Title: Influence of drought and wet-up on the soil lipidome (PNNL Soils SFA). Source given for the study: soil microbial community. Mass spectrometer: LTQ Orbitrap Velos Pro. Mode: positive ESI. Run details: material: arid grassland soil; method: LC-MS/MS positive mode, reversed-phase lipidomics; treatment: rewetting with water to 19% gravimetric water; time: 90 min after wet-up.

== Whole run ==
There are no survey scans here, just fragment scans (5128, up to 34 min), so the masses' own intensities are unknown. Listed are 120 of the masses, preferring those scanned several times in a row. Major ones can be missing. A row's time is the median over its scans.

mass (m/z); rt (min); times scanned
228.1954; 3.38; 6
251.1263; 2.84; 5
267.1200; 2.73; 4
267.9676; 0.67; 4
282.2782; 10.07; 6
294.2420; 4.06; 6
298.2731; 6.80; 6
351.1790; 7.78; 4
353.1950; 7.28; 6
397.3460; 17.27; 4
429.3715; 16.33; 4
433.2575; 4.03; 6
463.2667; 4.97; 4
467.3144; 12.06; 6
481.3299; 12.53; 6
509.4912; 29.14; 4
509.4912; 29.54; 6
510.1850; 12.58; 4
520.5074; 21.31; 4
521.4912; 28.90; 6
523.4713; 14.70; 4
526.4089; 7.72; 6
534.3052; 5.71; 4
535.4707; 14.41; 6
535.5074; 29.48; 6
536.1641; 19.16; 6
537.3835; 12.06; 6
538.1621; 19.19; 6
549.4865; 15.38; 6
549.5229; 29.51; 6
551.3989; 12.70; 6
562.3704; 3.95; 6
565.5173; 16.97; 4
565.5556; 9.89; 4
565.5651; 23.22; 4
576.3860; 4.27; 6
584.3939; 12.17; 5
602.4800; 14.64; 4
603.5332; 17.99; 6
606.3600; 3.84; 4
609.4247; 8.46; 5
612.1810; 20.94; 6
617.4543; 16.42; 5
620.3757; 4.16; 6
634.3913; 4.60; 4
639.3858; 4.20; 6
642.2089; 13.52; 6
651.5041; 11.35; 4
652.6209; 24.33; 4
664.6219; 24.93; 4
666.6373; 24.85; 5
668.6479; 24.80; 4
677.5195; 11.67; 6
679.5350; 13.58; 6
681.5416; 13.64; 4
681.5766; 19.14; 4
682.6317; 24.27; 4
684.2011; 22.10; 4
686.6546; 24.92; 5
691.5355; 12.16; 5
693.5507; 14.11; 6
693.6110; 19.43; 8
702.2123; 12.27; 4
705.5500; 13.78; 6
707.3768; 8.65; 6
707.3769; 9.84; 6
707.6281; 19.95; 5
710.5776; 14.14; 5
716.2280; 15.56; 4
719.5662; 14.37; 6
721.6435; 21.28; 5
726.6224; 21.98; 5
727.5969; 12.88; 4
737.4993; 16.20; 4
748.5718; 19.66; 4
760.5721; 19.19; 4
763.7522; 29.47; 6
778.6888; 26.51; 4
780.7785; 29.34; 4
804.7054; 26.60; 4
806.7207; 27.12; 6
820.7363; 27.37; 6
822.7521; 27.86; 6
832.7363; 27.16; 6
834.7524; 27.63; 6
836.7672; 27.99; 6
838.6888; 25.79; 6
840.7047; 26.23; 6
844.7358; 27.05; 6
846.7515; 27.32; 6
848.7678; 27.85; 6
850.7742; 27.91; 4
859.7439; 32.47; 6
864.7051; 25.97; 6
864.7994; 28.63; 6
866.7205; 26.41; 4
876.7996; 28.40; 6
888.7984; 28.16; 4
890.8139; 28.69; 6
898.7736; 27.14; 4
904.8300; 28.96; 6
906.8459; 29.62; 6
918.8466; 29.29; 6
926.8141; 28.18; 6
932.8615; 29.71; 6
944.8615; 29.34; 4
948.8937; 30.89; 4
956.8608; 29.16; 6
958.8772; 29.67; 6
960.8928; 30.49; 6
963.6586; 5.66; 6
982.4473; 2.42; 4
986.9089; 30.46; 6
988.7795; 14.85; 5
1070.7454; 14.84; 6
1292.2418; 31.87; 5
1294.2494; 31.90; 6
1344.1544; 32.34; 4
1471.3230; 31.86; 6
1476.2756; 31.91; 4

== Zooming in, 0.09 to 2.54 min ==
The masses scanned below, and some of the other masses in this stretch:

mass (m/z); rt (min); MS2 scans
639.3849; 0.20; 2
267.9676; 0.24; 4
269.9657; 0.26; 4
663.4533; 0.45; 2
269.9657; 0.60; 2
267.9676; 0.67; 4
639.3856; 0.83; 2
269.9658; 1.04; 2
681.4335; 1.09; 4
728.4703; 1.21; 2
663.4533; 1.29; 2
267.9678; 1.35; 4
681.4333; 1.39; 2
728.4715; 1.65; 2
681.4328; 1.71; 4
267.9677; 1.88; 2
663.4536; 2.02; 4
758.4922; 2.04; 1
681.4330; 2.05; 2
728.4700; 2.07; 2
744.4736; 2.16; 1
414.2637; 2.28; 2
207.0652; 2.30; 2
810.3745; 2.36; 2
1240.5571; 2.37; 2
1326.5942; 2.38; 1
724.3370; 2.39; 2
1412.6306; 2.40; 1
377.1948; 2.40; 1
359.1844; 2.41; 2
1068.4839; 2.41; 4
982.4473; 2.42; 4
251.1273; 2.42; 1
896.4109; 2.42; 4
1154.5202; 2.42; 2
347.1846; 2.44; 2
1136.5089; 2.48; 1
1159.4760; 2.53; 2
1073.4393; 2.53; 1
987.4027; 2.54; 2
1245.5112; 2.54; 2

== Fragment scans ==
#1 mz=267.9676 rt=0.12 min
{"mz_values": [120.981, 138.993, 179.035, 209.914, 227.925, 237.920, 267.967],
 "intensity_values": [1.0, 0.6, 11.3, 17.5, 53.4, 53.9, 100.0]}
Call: Likely inorganic or metal-containing ion.

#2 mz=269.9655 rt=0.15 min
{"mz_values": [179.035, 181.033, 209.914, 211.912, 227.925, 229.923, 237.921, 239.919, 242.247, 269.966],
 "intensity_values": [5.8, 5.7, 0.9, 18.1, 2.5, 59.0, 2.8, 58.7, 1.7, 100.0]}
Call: Likely inorganic or metal-containing ion.

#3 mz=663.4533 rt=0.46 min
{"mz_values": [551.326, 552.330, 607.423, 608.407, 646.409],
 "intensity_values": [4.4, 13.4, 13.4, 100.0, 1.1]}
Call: Ion formula C42H64O4P+; adduct and structure open. This scan alone may not settle the call. Some main peaks are unassigned, so the spectrum may be mixed.

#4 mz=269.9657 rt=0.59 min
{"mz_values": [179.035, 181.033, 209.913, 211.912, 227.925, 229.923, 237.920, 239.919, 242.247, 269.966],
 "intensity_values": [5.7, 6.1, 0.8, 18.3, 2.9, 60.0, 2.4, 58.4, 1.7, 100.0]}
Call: Likely inorganic or metal-containing ion.

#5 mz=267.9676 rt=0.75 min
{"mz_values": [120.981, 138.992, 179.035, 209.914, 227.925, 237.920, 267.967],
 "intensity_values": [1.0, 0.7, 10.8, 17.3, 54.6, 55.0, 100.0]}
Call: Likely inorganic or metal-containing ion.

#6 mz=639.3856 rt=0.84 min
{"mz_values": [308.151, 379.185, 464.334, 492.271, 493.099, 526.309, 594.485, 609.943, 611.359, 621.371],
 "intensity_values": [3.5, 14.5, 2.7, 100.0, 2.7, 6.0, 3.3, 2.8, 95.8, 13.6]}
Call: Ion formula probably C34H51N6O6+. This scan alone may not settle the call.
Assigned peaks:
  621.371 = C34H49N6O5+

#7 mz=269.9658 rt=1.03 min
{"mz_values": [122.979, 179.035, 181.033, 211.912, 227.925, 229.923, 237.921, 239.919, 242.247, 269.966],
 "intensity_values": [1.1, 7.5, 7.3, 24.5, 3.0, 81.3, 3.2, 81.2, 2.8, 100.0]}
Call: Likely inorganic or metal-containing ion.

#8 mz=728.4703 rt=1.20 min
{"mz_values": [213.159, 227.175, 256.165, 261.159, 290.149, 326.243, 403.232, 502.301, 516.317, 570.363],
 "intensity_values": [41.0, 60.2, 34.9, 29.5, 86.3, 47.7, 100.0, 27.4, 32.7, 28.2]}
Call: No confident match or formula.

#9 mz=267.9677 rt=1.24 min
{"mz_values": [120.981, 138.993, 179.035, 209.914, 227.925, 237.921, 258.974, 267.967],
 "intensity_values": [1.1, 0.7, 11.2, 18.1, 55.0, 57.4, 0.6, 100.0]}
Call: Likely inorganic or metal-containing ion.

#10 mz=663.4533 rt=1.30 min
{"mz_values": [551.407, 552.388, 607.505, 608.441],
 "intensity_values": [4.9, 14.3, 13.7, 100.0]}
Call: Ion formula C42H64O4P+; adduct and structure open. This scan alone may not settle the call. Some main peaks are unassigned, so the spectrum may be mixed.

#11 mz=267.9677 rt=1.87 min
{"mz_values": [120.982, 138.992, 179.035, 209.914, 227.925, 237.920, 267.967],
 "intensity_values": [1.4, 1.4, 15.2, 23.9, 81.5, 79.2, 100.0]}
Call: Likely inorganic or metal-containing ion.

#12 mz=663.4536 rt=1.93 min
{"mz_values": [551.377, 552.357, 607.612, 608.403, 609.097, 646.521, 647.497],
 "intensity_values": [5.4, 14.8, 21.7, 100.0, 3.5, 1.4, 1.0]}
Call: Ion formula C42H64O4P+; adduct and structure open. This scan alone may not settle the call.

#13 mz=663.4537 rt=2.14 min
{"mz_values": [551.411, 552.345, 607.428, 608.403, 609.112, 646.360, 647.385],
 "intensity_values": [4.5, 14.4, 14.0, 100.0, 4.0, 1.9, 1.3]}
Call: Ion formula C42H64O4P+; adduct and structure open. This scan alone may not settle the call.

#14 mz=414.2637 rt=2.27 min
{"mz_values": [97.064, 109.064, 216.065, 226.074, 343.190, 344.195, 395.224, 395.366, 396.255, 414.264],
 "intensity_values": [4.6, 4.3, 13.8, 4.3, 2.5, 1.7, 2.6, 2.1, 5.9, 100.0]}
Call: Ion formula probably C25H36NO4+.
Assigned peaks:
  97.064 = C6H9O+
  109.064 = C7H9O+
  216.065 = C12H10NO3+
  343.190 = C21H27O4+
  414.264 = C25H36NO4+ (precursor)

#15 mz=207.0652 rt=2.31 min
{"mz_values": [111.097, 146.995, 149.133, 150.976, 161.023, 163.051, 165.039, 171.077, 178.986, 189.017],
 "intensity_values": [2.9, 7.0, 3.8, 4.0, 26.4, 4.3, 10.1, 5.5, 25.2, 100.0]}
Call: Ion formula C11H11O4+; adduct and structure open. This scan alone may not settle the call. Some main peaks are unassigned, so the spectrum may be mixed.

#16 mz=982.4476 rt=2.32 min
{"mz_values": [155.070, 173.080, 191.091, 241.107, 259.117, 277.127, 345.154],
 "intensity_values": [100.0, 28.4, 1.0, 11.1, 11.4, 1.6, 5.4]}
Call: Ion C44H72NO23+, likely [M+NH4]+ of C44H68O23; structure open.
Assigned peaks:
  155.070 = C8H11O3+
  173.080 = C8H13O4+
  241.107 = C12H17O5+
  259.117 = C12H19O6+
  345.154 = C16H25O8+
Possible structures for C44H68O23 [M+NH4]+ (probability):
  CC(O)CC(=O)OC(C)CC(=O)OC(C)CC(=O)OC(C)CC(=O)OC(C)CC(=O)OC(C)CC(=O)OC(C)CC(=O)OC(C)CC(=O)OC(C)CC(=O)OC(C)CC(=O)OC(C)CC(=O)O (in silico) (20%)
  not listed (80%)

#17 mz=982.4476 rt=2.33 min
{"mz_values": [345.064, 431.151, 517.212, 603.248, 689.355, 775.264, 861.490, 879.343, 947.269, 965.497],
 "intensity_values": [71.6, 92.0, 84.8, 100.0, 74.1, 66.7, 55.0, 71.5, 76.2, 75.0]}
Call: Ion formula probably C44H72NO23+. This scan alone may not settle the call.
Assigned peaks:
  345.064 = C10H17O13+
  431.151 = C19H27O11+
  603.248 = C24H43O17+
  689.355 = C30H57O17+
  879.343 = C39H59O22+

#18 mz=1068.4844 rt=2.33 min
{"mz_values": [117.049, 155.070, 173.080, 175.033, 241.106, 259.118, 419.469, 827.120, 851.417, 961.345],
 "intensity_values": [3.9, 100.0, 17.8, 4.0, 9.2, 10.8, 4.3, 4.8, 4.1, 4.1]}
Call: Ion C48H78NO25+, likely [M+NH4]+ of C48H74O25; structure open. This scan alone may not settle the call.
Assigned peaks:
  155.070 = C8H11O3+
  173.080 = C8H13O4+
  241.106 = C12H17O5+
  259.118 = C12H19O6+
Possible structures for C48H74O25 [M+NH4]+ (probability):
  CC(O)CC(=O)OC(C)CC(=O)OC(C)CC(=O)OC(C)CC(=O)OC(C)CC(=O)OC(C)CC(=O)OC(C)CC(=O)OC(C)CC(=O)OC(C)CC(=O)OC(C)CC(=O)OC(C)CC(=O)OC(C)CC(=O)O (in silico) (17%)
  not listed (83%)

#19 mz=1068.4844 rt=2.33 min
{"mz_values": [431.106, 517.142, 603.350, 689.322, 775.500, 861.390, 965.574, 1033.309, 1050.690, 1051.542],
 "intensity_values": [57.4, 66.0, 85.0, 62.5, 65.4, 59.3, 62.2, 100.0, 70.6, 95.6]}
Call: Ion formula probably C48H78NO25+. This scan alone may not settle the call.

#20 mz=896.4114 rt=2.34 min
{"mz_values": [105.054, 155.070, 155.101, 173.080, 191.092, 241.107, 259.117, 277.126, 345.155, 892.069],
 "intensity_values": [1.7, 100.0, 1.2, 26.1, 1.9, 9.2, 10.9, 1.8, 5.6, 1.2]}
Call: Likely CC(O)CC(=O)OC(C)CC(=O)OC(C)CC(=O)OC(C)CC(=O)OC(C)CC(=O)OC(C)CC(=O)OC(C)CC(=O)OC(C)CC(=O)OC(C)CC(=O)OC(C)CC(=O)O (C40H62O21, [M+NH4]+). Class: Carboxylic acids and derivatives.
Assigned peaks:
  155.070 = C8H11O3+
  173.080 = C8H13O4+
  241.107 = C12H17O5+
  259.117 = C12H19O6+
  345.155 = C16H25O8+
Possible structures for C40H62O21 [M+NH4]+ (probability):
  CC(O)CC(=O)OC(C)CC(=O)OC(C)CC(=O)OC(C)CC(=O)OC(C)CC(=O)OC(C)CC(=O)OC(C)CC(=O)OC(C)CC(=O)OC(C)CC(=O)OC(C)CC(=O)O (72%)
  not listed (28%)

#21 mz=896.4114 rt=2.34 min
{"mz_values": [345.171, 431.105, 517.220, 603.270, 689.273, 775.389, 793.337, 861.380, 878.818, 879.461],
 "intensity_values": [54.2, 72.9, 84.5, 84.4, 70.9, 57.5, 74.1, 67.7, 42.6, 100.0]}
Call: Ion formula probably C40H66NO21+. This scan alone may not settle the call.

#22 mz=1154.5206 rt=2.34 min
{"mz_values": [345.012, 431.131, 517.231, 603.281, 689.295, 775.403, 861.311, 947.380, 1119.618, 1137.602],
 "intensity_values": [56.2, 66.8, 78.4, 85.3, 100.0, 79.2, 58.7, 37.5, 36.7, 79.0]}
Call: Ion formula probably C52H84NO27+. Class: Carboxylic acids and derivatives. This scan alone may not settle the call.
Assigned peaks:
  431.131 = C22H23O9+
  517.231 = C27H35NO9+•
  861.311 = C34H55NO24+•
  947.380 = C39H65NO25+•

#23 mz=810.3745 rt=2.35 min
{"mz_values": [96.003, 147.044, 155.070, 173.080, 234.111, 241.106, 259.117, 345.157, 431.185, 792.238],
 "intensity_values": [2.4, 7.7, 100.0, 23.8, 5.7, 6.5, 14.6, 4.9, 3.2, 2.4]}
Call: [M+NH4]+ of C36H56O19; best candidate, uncertain: CC(O)CC(=O)OC(C)CC(=O)OC(C)CC(=O)OC(C)CC(=O)OC(C)CC(=O)OC(C)CC(=O)OC(C)CC(=O)OC(C)CC(=O)OC(C)CC(=O)O.
Assigned peaks:
  147.044 = C9H7O2+
  155.070 = C8H11O3+
  173.080 = C8H13O4+
  234.111 = C13H16NO3+
  241.106 = C12H17O5+
  259.117 = C12H19O6+
Possible structures for C36H56O19 [M+NH4]+ (probability):
  CC(O)CC(=O)OC(C)CC(=O)OC(C)CC(=O)OC(C)CC(=O)OC(C)CC(=O)OC(C)CC(=O)OC(C)CC(=O)OC(C)CC(=O)OC(C)CC(=O)O (66%)
  not listed (34%)

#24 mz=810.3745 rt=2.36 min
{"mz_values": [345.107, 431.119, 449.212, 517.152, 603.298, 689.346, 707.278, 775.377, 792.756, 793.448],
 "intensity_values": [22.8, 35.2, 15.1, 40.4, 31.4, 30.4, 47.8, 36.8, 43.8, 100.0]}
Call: Ion formula probably C36H60NO19+. This scan alone may not settle the call.

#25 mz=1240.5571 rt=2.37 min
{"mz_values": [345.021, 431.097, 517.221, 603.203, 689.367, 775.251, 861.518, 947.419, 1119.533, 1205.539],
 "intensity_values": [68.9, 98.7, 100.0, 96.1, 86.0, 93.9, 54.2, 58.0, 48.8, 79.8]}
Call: Ion formula C56H90NO29+; adduct and structure open. This scan alone may not settle the call.
Assigned peaks:
  431.097 = C21H19O10+
  517.221 = C31H33O7+
  861.518 = C44H77O16+
  1205.539 = C56H87NO27+•

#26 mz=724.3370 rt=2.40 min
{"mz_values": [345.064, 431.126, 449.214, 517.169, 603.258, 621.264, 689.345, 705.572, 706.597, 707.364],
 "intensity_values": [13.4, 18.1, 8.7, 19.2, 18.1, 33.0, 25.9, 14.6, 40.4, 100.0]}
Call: Ion formula C32H54NO17+; adduct and structure open. This scan alone may not settle the call. Some main peaks are unassigned, so the spectrum may be mixed.

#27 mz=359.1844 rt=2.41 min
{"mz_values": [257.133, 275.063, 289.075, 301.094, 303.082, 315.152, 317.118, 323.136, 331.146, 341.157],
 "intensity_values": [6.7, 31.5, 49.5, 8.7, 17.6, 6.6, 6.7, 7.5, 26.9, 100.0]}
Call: Ion formula C21H27O5+; adduct and structure open. This scan alone may not settle the call. Some main peaks are unassigned, so the spectrum may be mixed.

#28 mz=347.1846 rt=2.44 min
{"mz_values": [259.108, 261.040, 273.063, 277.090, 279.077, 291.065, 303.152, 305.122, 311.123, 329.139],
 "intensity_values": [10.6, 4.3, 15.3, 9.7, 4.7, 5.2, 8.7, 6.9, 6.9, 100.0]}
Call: Ion formula C20H27O5+; adduct and structure open. This scan alone may not settle the call. Some main peaks are unassigned, so the spectrum may be mixed.

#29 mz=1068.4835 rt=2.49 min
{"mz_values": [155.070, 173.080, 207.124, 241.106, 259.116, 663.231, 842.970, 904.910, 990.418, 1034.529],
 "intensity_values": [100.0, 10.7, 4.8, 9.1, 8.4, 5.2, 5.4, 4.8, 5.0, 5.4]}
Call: Ion C48H78NO25+, likely [M+NH4]+ of C48H74O25; structure open. This scan alone may not settle the call.
Assigned peaks:
  155.070 = C8H11O3+
  173.080 = C8H13O4+
  241.106 = C12H17O5+
  259.116 = C12H19O6+
  663.231 = C25H43O20+
  990.418 = C45H68NO23+
Possible structures for C48H74O25 [M+NH4]+ (probability):
  CC(O)CC(=O)OC(C)CC(=O)OC(C)CC(=O)OC(C)CC(=O)OC(C)CC(=O)OC(C)CC(=O)OC(C)CC(=O)OC(C)CC(=O)OC(C)CC(=O)OC(C)CC(=O)OC(C)CC(=O)OC(C)CC(=O)O (in silico) (17%)
  not listed (83%)

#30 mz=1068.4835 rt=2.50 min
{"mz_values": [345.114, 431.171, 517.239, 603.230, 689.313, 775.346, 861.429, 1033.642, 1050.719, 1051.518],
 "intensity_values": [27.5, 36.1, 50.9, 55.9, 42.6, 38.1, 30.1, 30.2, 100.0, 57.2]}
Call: Ion formula probably C48H78NO25+. This scan alone may not settle the call.

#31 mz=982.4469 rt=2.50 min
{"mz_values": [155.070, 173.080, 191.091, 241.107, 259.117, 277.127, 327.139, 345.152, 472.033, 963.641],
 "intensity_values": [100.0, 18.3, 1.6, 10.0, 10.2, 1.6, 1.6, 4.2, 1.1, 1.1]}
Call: Ion C44H72NO23+, likely [M+NH4]+ of C44H68O23; structure open.
Assigned peaks:
  155.070 = C8H11O3+
  173.080 = C8H13O4+
  241.107 = C12H17O5+
  259.117 = C12H19O6+
  345.152 = C16H25O8+
Possible structures for C44H68O23 [M+NH4]+ (probability):
  CC(O)CC(=O)OC(C)CC(=O)OC(C)CC(=O)OC(C)CC(=O)OC(C)CC(=O)OC(C)CC(=O)OC(C)CC(=O)OC(C)CC(=O)OC(C)CC(=O)OC(C)CC(=O)OC(C)CC(=O)O (in silico) (20%)
  not listed (80%)

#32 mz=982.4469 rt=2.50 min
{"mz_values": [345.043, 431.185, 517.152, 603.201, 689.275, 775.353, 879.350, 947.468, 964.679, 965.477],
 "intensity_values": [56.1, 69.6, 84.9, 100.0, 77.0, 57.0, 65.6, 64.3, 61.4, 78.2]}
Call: Ion formula probably C44H72NO23+. This scan alone may not settle the call.
Assigned peaks:
  345.043 = C13H13O11+
  431.185 = C27H27O5+
  517.152 = C22H29O14+
  603.201 = C22H37NO18+•
  689.275 = C27H47NO19+•
  775.353 = C33H59O20+

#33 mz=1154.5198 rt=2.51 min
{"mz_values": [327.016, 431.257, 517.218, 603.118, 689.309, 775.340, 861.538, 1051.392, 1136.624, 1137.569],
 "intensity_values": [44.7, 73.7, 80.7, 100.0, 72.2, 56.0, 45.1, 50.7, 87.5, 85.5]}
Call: Ion formula probably C52H84NO27+. This scan alone may not settle the call.

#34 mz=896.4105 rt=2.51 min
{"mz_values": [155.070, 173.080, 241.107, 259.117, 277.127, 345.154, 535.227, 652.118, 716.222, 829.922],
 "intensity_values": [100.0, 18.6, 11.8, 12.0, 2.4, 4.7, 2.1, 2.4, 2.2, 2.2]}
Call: Likely CC(O)CC(=O)OC(C)CC(=O)OC(C)CC(=O)OC(C)CC(=O)OC(C)CC(=O)OC(C)CC(=O)OC(C)CC(=O)OC(C)CC(=O)OC(C)CC(=O)OC(C)CC(=O)O (C40H62O21, [M+NH4]+). Class: Carboxylic acids and derivatives.
Assigned peaks:
  155.070 = C8H11O3+
  173.080 = C8H13O4+
  241.107 = C12H17O5+
  259.117 = C12H19O6+
  345.154 = C16H25O8+
Possible structures for C40H62O21 [M+NH4]+ (probability):
  CC(O)CC(=O)OC(C)CC(=O)OC(C)CC(=O)OC(C)CC(=O)OC(C)CC(=O)OC(C)CC(=O)OC(C)CC(=O)OC(C)CC(=O)OC(C)CC(=O)OC(C)CC(=O)O (71%)
  not listed (29%)

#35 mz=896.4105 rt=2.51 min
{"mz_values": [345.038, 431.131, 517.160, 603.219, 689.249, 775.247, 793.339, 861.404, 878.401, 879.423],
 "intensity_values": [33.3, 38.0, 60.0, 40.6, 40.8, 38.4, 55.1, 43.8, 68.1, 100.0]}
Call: Ion formula probably C40H66NO21+. Class: Carboxylic acids and derivatives. This scan alone may not settle the call.
Assigned peaks:
  431.131 = C22H23O9+
  517.160 = C15H33O19+
  689.249 = C27H45O20+
  878.401 = C40H64NO20+

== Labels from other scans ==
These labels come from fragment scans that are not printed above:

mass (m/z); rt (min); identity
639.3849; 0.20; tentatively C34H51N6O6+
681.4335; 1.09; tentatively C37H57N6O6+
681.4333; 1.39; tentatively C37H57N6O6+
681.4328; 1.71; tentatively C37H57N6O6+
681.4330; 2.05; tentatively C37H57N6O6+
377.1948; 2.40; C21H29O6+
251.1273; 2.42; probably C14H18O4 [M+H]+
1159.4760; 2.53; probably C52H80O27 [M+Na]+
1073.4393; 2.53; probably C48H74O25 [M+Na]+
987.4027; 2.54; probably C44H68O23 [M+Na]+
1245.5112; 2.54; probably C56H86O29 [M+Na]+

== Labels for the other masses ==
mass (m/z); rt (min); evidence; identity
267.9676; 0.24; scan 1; probably an inorganic or metal-containing ion
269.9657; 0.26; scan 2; probably an inorganic or metal-containing ion
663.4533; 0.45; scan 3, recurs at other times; probably C42H64O4P+ (the spectrum may be mixed) (perhaps background, or a peak's tail)
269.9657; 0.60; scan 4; probably an inorganic or metal-containing ion
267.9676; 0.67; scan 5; probably an inorganic or metal-containing ion
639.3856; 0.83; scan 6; tentatively C34H51N6O6+
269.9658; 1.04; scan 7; probably an inorganic or metal-containing ion
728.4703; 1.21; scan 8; unknown
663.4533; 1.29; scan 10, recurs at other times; probably C42H64O4P+ (the spectrum may be mixed) (perhaps background, or a peak's tail)
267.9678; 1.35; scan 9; probably an inorganic or metal-containing ion
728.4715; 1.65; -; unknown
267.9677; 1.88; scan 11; probably an inorganic or metal-containing ion
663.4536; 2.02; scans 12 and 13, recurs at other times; probably C42H64O4P+ (perhaps background, or a peak's tail)
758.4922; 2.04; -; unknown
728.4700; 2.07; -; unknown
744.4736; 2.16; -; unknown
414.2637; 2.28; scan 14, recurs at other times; tentatively C25H36NO4+ (perhaps background, or a peak's tail)
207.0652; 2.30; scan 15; probably C11H11O4+ (the spectrum may be mixed)
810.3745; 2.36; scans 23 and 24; tentatively CC(O)CC(=O)OC(C)CC(=O)OC(C)CC(=O)OC(C)CC(=O)OC(C)CC(=O)OC(C)CC(=O)OC(C)CC(=O)OC(C)CC(=O)OC(C)CC(=O)O, C36H56O19 [M+NH4]+, usually a lab contaminant
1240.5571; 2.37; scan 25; probably C56H90NO29+
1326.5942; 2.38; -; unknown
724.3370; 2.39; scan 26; probably C32H54NO17+ (the spectrum may be mixed)
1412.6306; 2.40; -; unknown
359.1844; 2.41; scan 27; probably C21H27O5+ (the spectrum may be mixed)
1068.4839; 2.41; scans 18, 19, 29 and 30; probably C48H74O25 [M+NH4]+
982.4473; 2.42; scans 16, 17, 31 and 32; probably C44H68O23 [M+NH4]+
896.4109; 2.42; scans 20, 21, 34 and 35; likely CC(O)CC(=O)OC(C)CC(=O)OC(C)CC(=O)OC(C)CC(=O)OC(C)CC(=O)OC(C)CC(=O)OC(C)CC(=O)OC(C)CC(=O)OC(C)CC(=O)OC(C)CC(=O)O, C40H62O21 [M+NH4]+
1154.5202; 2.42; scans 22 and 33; tentatively C52H84NO27+
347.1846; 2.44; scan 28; probably C20H27O5+ (the spectrum may be mixed)
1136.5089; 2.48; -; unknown